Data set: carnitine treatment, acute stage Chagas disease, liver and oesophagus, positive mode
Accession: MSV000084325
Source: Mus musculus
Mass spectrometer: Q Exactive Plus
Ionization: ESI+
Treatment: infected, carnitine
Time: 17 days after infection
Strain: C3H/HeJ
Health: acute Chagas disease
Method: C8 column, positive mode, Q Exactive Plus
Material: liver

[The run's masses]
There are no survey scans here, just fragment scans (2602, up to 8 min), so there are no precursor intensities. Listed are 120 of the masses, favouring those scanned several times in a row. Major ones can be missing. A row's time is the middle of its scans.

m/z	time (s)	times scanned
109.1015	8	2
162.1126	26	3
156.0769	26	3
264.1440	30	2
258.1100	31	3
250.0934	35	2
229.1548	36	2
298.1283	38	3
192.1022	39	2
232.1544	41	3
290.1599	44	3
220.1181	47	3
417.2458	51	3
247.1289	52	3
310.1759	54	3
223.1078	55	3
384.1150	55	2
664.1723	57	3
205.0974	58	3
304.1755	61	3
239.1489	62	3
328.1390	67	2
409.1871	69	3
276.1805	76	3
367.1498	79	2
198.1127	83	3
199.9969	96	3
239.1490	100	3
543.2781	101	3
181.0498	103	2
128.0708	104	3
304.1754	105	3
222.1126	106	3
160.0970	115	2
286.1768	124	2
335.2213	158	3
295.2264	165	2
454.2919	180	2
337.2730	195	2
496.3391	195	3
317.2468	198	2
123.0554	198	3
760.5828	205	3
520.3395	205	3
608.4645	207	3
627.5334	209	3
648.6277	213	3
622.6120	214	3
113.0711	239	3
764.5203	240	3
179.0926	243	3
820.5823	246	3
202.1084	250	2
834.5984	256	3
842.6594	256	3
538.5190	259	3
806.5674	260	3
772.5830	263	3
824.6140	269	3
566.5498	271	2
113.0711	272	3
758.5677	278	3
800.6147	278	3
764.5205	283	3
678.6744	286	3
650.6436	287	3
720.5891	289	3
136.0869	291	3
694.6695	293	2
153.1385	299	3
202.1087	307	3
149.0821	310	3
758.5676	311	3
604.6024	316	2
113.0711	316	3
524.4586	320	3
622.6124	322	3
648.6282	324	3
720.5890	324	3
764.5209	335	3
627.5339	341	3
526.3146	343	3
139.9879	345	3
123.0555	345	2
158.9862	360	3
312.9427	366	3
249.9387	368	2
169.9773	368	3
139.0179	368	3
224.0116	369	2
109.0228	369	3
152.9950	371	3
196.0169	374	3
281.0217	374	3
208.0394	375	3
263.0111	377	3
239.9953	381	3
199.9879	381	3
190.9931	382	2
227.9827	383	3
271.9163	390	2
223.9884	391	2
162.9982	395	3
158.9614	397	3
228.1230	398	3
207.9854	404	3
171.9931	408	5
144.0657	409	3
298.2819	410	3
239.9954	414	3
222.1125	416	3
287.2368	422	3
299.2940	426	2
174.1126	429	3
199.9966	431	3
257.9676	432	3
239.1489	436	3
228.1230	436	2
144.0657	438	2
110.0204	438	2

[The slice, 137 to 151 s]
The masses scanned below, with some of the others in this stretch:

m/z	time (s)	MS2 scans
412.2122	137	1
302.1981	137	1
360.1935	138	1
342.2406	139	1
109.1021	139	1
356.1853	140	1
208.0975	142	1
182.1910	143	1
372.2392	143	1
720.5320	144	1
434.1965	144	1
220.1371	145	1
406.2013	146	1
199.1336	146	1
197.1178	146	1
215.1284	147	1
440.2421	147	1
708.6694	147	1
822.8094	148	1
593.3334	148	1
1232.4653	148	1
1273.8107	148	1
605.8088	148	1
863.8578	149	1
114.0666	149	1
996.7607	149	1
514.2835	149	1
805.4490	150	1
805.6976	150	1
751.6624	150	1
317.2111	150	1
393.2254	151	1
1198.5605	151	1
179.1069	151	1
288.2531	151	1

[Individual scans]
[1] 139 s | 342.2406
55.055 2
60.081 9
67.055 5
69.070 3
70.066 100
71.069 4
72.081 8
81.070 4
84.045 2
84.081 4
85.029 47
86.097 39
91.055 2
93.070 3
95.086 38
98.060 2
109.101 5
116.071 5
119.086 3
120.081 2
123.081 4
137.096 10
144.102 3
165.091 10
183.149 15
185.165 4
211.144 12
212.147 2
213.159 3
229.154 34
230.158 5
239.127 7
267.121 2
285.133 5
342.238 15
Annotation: Ion formula probably C17H32N3O4+. (p = 0.75).
Fragment ions:
342.238 C17H32N3O4+ (precursor)
239.127 C13H19O4+
229.154 C11H21N2O3+
211.144 C11H19N2O2+
185.165 C10H21N2O+
183.149 C10H19N2O+
165.091 C10H13O2+
137.096 C9H13O+
123.081 C8H11O+
116.071 C5H10NO2+
109.101 C8H13+
95.086 C7H11+
86.097 C5H12N+
85.029 C4H5O2+
84.081 C5H10N+
72.081 C4H10N+
70.066 C4H8N+
67.055 C5H7+
60.081 C3H10N+

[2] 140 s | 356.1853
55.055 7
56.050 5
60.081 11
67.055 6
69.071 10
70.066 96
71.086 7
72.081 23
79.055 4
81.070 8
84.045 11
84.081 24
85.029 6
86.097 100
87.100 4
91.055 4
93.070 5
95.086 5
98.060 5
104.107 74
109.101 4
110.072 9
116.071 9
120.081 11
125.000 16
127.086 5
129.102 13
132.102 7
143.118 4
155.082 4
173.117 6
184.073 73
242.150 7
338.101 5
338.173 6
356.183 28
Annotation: Ranked ion formulas (unconfirmed): C13H30N3O6S+, score 0.45. Fragments with one fitting formula: 120.081 C8H10N+, 116.071 C5H10NO2+, 104.107 C5H14NO+, 95.086 C7H11+, 86.097 C5H12N+, 85.029 C4H5O2+, 84.081 C5H10N+, 84.045 C4H6NO+, 81.070 C6H9+, 72.081 C4H10N+, 71.086 C5H11+, 70.066 C4H8N+, 69.071 C5H9+, 67.055 C5H7+, 60.081 C3H10N+, 56.050 C3H6N+, 55.055 C4H7+. Commonly read as 104.107 (choline), 84.081 (lysine or pipecolate immonium), 70.066 (proline immonium), though other structures fit.

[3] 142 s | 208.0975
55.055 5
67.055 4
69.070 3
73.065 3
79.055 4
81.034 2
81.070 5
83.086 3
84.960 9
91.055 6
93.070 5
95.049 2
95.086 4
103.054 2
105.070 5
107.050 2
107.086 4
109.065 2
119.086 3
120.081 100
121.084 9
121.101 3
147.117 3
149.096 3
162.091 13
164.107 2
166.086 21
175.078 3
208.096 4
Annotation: Formula C11H13NO3, ion [M+H]+. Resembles N-acetylphenylalanine (CC(=O)NC(Cc1ccccc1)C(=O)O) but not peak for peak; possibly an isomer.
Fragment ions:
208.096 C11H14NO3+ (precursor)
166.086 C9H12NO2+ (C2H2O lost)
162.091 C10H12NO+ (CH2O2 lost)
120.081 C8H10N+ (C3H4O3 lost)
103.054 C8H7+

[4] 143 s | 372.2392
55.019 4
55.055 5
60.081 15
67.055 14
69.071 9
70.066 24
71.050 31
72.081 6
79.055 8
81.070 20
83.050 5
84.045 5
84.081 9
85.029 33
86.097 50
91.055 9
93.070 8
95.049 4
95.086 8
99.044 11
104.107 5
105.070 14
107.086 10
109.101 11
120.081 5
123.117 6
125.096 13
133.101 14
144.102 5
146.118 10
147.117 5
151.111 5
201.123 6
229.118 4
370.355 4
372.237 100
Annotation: Fragments are those of a acylcarnitine. Mass fits CAR 12:2;O2, C19H33NO6, as [M+H]+.
Fragment ions:
372.237 C19H34NO6+ (precursor)
151.111 C10H15O+
147.117 C11H15+
146.118 C7H16NO2+
144.102 C7H14NO2+
133.101 C10H13+
125.096 C8H13O+
123.117 C9H15+
120.081 C8H10N+
109.101 C8H13+
107.086 C8H11+
105.070 C8H9+
104.107 C5H14NO+
99.044 C5H7O2+
95.086 C7H11+
95.049 C6H7O+
93.070 C7H9+
91.055 C7H7+
86.097 C5H12N+
85.029 C4H5O2+
84.081 C5H10N+
84.045 C4H6NO+
83.050 C5H7O+
81.070 C6H9+
79.055 C6H7+
72.081 C4H10N+
71.050 C4H7O+
70.066 C4H8N+
69.071 C5H9+
67.055 C5H7+
60.081 C3H10N+
55.055 C4H7+
55.019 C3H3O+

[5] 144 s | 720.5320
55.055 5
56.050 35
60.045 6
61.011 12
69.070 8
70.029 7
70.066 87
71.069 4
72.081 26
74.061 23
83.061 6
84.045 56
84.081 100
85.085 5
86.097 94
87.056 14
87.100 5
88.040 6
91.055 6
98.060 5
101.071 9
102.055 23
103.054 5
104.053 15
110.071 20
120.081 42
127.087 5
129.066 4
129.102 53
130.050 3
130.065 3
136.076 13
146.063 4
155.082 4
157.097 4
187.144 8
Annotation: Ranked ion formulas (unconfirmed): C41H74N3O5S+, score 0.21. Fragments with one fitting formula: 120.081 C8H10N+, 110.071 C5H8N3+, 103.054 C8H7+, 102.055 C4H8NO2+, 101.071 C4H9N2O+, 91.055 C7H7+, 88.040 C3H6NO2+, 87.056 C3H7N2O+, 86.097 C5H12N+, 84.081 C5H10N+, 84.045 C4H6NO+, 83.061 C4H7N2+, 74.061 C3H8NO+, 72.081 C4H10N+, 70.066 C4H8N+, 70.029 C3H4NO+, 69.070 C5H9+, 60.045 C2H6NO+, 56.050 C3H6N+, 55.055 C4H7+. Commonly read as 120.081 (phenylalanine immonium), 110.071 (histidine immonium), 86.097 (leucine or isoleucine immonium), though other structures fit.

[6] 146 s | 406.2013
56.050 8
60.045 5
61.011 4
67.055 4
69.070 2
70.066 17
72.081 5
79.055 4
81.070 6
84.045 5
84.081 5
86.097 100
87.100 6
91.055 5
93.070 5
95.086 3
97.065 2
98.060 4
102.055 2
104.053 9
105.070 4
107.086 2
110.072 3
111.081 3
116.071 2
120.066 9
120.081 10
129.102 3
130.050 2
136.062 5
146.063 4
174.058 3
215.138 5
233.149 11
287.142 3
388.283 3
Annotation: C17H32N3O6S+; most likely C17H31N3O6S as [M+H]+. No structure assigned. (p = 0.94).
Ranked candidates for C17H31N3O6S [M+H]+:
COC(=O)C(CO)NC(=O)C(CC(C)C)NC(=O)C(CCSC)NC(C)=O (in silico) 0.17
none of these 0.83
Fragment ions:
233.149 C10H21N2O4+
146.063 C6H12NOS+
136.062 C4H10NO4+
120.081 C8H10N+
120.066 C4H10NO3+
104.053 C4H10NS+
98.060 C5H8NO+
93.070 C7H9+
91.055 C7H7+
86.097 C5H12N+
84.081 C5H10N+
84.045 C4H6NO+
81.070 C6H9+
72.081 C4H10N+
70.066 C4H8N+
60.045 C2H6NO+
56.050 C3H6N+

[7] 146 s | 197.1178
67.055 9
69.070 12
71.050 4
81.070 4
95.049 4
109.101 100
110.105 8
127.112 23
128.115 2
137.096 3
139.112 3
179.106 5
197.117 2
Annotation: Composition C11H17O3+; not identified further. (p = 0.94).
Fragment ions:
197.117 C11H17O3+ (precursor)
179.106 C11H15O2+ (H2O lost)
127.112 C8H15O+ (C3H2O2 lost)
109.101 C8H13+ (C3H4O3 lost)
71.050 C4H7O+
69.070 C5H9+
67.055 C5H7+

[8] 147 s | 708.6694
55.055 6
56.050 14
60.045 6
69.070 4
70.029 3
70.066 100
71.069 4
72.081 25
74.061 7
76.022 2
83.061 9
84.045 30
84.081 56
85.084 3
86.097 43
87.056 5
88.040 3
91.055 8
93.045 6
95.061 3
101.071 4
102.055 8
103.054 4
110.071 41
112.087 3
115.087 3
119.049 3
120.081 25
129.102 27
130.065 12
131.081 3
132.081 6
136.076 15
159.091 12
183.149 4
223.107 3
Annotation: Fragments with one fitting formula: 159.091 C10H11N2+, 132.081 C9H10N+, 130.065 C9H8N+, 120.081 C8H10N+, 110.071 C5H8N3+, 102.055 C4H8NO2+, 93.045 C5H5N2+, 91.055 C7H7+, 86.097 C5H12N+, 84.081 C5H10N+, 84.045 C4H6NO+, 83.061 C4H7N2+, 74.061 C3H8NO+, 72.081 C4H10N+, 70.066 C4H8N+, 60.045 C2H6NO+, 56.050 C3H6N+, 55.055 C4H7+. Commonly read as 120.081 (phenylalanine immonium), 110.071 (histidine immonium), 86.097 (leucine or isoleucine immonium), though other structures fit.

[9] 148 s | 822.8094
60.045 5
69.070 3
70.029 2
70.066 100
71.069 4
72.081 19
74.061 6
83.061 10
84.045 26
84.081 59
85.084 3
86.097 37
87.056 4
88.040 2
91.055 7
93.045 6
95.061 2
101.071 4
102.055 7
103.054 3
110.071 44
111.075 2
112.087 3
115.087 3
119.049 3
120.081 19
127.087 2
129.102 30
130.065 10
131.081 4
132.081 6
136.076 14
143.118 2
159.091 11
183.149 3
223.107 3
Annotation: Fragments with one fitting formula: 159.091 C10H11N2+, 132.081 C9H10N+, 130.065 C9H8N+, 120.081 C8H10N+, 110.071 C5H8N3+, 102.055 C4H8NO2+, 93.045 C5H5N2+, 91.055 C7H7+, 86.097 C5H12N+, 84.081 C5H10N+, 84.045 C4H6NO+, 83.061 C4H7N2+, 74.061 C3H8NO+, 72.081 C4H10N+, 70.066 C4H8N+, 60.045 C2H6NO+. Commonly read as 120.081 (phenylalanine immonium), 110.071 (histidine immonium), 86.097 (leucine or isoleucine immonium), though other structures fit.

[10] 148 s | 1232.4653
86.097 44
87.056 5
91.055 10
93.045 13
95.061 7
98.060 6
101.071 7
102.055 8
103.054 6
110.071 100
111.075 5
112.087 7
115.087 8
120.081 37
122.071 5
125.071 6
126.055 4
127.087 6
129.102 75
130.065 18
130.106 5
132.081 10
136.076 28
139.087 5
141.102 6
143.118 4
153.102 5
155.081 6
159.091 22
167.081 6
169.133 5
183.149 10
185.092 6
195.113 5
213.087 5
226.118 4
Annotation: Fragments with one fitting formula: 159.091 C10H11N2+, 132.081 C9H10N+, 130.065 C9H8N+, 122.071 C6H8N3+, 120.081 C8H10N+, 115.087 C5H11N2O+, 112.087 C5H10N3+, 110.071 C5H8N3+, 103.054 C8H7+, 102.055 C4H8NO2+, 101.071 C4H9N2O+, 98.060 C5H8NO+, 95.061 C5H7N2+, 93.045 C5H5N2+, 91.055 C7H7+, 86.097 C5H12N+. Commonly read as 159.091 (tryptophan immonium), 130.065 (indole methylene), 120.081 (phenylalanine immonium), though other structures fit.

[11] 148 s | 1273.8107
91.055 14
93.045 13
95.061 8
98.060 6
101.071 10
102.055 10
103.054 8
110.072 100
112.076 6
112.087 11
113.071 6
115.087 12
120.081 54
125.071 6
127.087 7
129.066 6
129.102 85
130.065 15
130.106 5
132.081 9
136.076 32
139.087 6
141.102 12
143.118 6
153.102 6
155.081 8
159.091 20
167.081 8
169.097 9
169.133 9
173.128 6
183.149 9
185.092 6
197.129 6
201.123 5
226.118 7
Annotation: Fragments with one fitting formula: 159.091 C10H11N2+, 132.081 C9H10N+, 130.065 C9H8N+, 129.066 C5H9N2O2+, 120.081 C8H10N+, 115.087 C5H11N2O+, 113.071 C5H9N2O+, 112.087 C5H10N3+, 110.072 C5H8N3+, 103.054 C8H7+, 102.055 C4H8NO2+, 101.071 C4H9N2O+, 98.060 C5H8NO+, 95.061 C5H7N2+, 93.045 C5H5N2+, 91.055 C7H7+. Commonly read as 159.091 (tryptophan immonium), 130.065 (indole methylene), 120.081 (phenylalanine immonium), though other structures fit.

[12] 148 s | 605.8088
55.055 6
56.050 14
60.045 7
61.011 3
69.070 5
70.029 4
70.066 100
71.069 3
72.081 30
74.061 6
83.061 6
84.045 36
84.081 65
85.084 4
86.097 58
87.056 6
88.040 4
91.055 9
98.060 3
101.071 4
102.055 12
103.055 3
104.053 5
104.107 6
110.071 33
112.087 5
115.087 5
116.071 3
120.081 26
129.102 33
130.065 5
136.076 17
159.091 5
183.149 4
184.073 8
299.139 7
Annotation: Fragments with one fitting formula: 159.091 C10H11N2+, 130.065 C9H8N+, 120.081 C8H10N+, 110.071 C5H8N3+, 104.107 C5H14NO+, 102.055 C4H8NO2+, 91.055 C7H7+, 87.056 C3H7N2O+, 86.097 C5H12N+, 84.081 C5H10N+, 84.045 C4H6NO+, 83.061 C4H7N2+, 74.061 C3H8NO+, 72.081 C4H10N+, 70.066 C4H8N+, 60.045 C2H6NO+, 56.050 C3H6N+, 55.055 C4H7+. Commonly read as 120.081 (phenylalanine immonium), 110.071 (histidine immonium), 84.081 (lysine or pipecolate immonium), though other structures fit.

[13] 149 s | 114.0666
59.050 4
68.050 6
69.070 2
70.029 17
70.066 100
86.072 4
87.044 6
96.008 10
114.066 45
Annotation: C4H8N3O+; most likely C4H7N3O as [M+H]+. No structure assigned.

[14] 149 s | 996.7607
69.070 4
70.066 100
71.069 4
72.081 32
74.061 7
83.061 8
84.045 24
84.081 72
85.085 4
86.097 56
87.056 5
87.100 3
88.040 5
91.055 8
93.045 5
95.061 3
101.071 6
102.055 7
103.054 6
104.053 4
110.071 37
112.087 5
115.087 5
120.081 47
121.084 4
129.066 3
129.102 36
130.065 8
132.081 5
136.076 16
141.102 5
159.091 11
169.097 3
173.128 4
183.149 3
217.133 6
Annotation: Fragments with one fitting formula: 159.091 C10H11N2+, 132.081 C9H10N+, 130.065 C9H8N+, 120.081 C8H10N+, 112.087 C5H10N3+, 110.071 C5H8N3+, 103.054 C8H7+, 102.055 C4H8NO2+, 101.071 C4H9N2O+, 91.055 C7H7+, 88.040 C3H6NO2+, 86.097 C5H12N+, 84.081 C5H10N+, 84.045 C4H6NO+, 83.061 C4H7N2+, 74.061 C3H8NO+, 72.081 C4H10N+, 70.066 C4H8N+. Commonly read as 120.081 (phenylalanine immonium), 110.071 (histidine immonium), 86.097 (leucine or isoleucine immonium), though other structures fit.

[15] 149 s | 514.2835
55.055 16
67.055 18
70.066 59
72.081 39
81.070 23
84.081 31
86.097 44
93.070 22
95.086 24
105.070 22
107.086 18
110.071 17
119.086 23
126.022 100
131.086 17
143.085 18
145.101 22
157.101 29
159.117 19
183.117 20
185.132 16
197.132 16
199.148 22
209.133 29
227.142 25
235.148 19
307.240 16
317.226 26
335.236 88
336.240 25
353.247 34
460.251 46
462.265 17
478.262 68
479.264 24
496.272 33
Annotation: Composition C26H44NO7S+; not identified further. (p = 0.99).
Ranked candidates for C26H43NO7S [M+H]+:
7-oxo-taurodeoxycholate, CC(CCC(=O)NCCS(=O)(=O)O)C1CCC2C3C(=O)CC4CC(O)CCC4(C)C3CC(O)C12C 0.20
none of these 0.80
Fragment ions:
496.272 C26H42NO6S+ (H2O lost)
478.262 C26H40NO5S+ (2 H2O lost)
460.251 C26H38NO4S+ (3 H2O lost)
353.247 C24H33O2+
335.236 C24H31O+
317.226 C24H29+
235.148 C18H19+
227.142 C16H19O+
209.133 C16H17+
199.148 C15H19+
197.132 C15H17+
185.132 C14H17+
183.117 C14H15+
159.117 C12H15+
157.101 C12H13+
145.101 C11H13+
143.085 C11H11+
131.086 C10H11+
126.022 C2H8NO3S+
119.086 C9H11+
107.086 C8H11+
105.070 C8H9+
95.086 C7H11+
93.070 C7H9+
86.097 C5H12N+
84.081 C5H10N+
81.070 C6H9+
72.081 C4H10N+
70.066 C4H8N+
67.055 C5H7+
55.055 C4H7+

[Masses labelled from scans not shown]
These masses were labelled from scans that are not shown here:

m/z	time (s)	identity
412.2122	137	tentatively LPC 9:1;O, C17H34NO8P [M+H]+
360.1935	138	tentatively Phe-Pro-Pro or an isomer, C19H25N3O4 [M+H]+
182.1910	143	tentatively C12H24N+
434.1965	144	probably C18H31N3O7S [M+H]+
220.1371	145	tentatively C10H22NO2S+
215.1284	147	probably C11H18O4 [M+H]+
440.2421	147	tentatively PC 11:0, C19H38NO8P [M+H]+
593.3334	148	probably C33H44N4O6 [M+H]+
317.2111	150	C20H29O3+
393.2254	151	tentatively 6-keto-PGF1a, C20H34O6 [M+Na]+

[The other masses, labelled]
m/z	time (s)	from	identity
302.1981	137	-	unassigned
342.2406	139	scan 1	tentatively C17H32N3O4+
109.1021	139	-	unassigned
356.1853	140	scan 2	unassigned
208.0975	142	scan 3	tentatively N-acetylphenylalanine or an isomer, C11H13NO3 [M+H]+
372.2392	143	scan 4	CAR 12:2;O2, C19H33NO6 [M+H]+
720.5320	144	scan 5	unassigned
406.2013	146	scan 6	probably C17H31N3O6S [M+H]+
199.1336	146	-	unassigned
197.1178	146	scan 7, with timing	probably [M+H-H2O]+ of the molecule that gives 215.1284 (C11H18O4)
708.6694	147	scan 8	unassigned
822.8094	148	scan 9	unassigned
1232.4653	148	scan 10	unassigned
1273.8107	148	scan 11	unassigned
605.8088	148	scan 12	unassigned
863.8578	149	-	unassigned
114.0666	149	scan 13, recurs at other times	probably C4H7N3O [M+H]+ (perhaps background, or a peak's tail)
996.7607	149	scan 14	unassigned
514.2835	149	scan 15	C26H44NO7S+
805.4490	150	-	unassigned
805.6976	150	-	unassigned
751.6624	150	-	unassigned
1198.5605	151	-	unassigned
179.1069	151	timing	probably [M+H-2H2O]+ of the molecule that gives 215.1284 (C11H18O4)
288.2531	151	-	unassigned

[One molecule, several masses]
- At 147 s, 3 masses probably come from one molecule, C11H18O4: 215.1284 [M+H]+, 197.1178 [M+H-H2O]+ and 179.1069 [M+H-2H2O]+.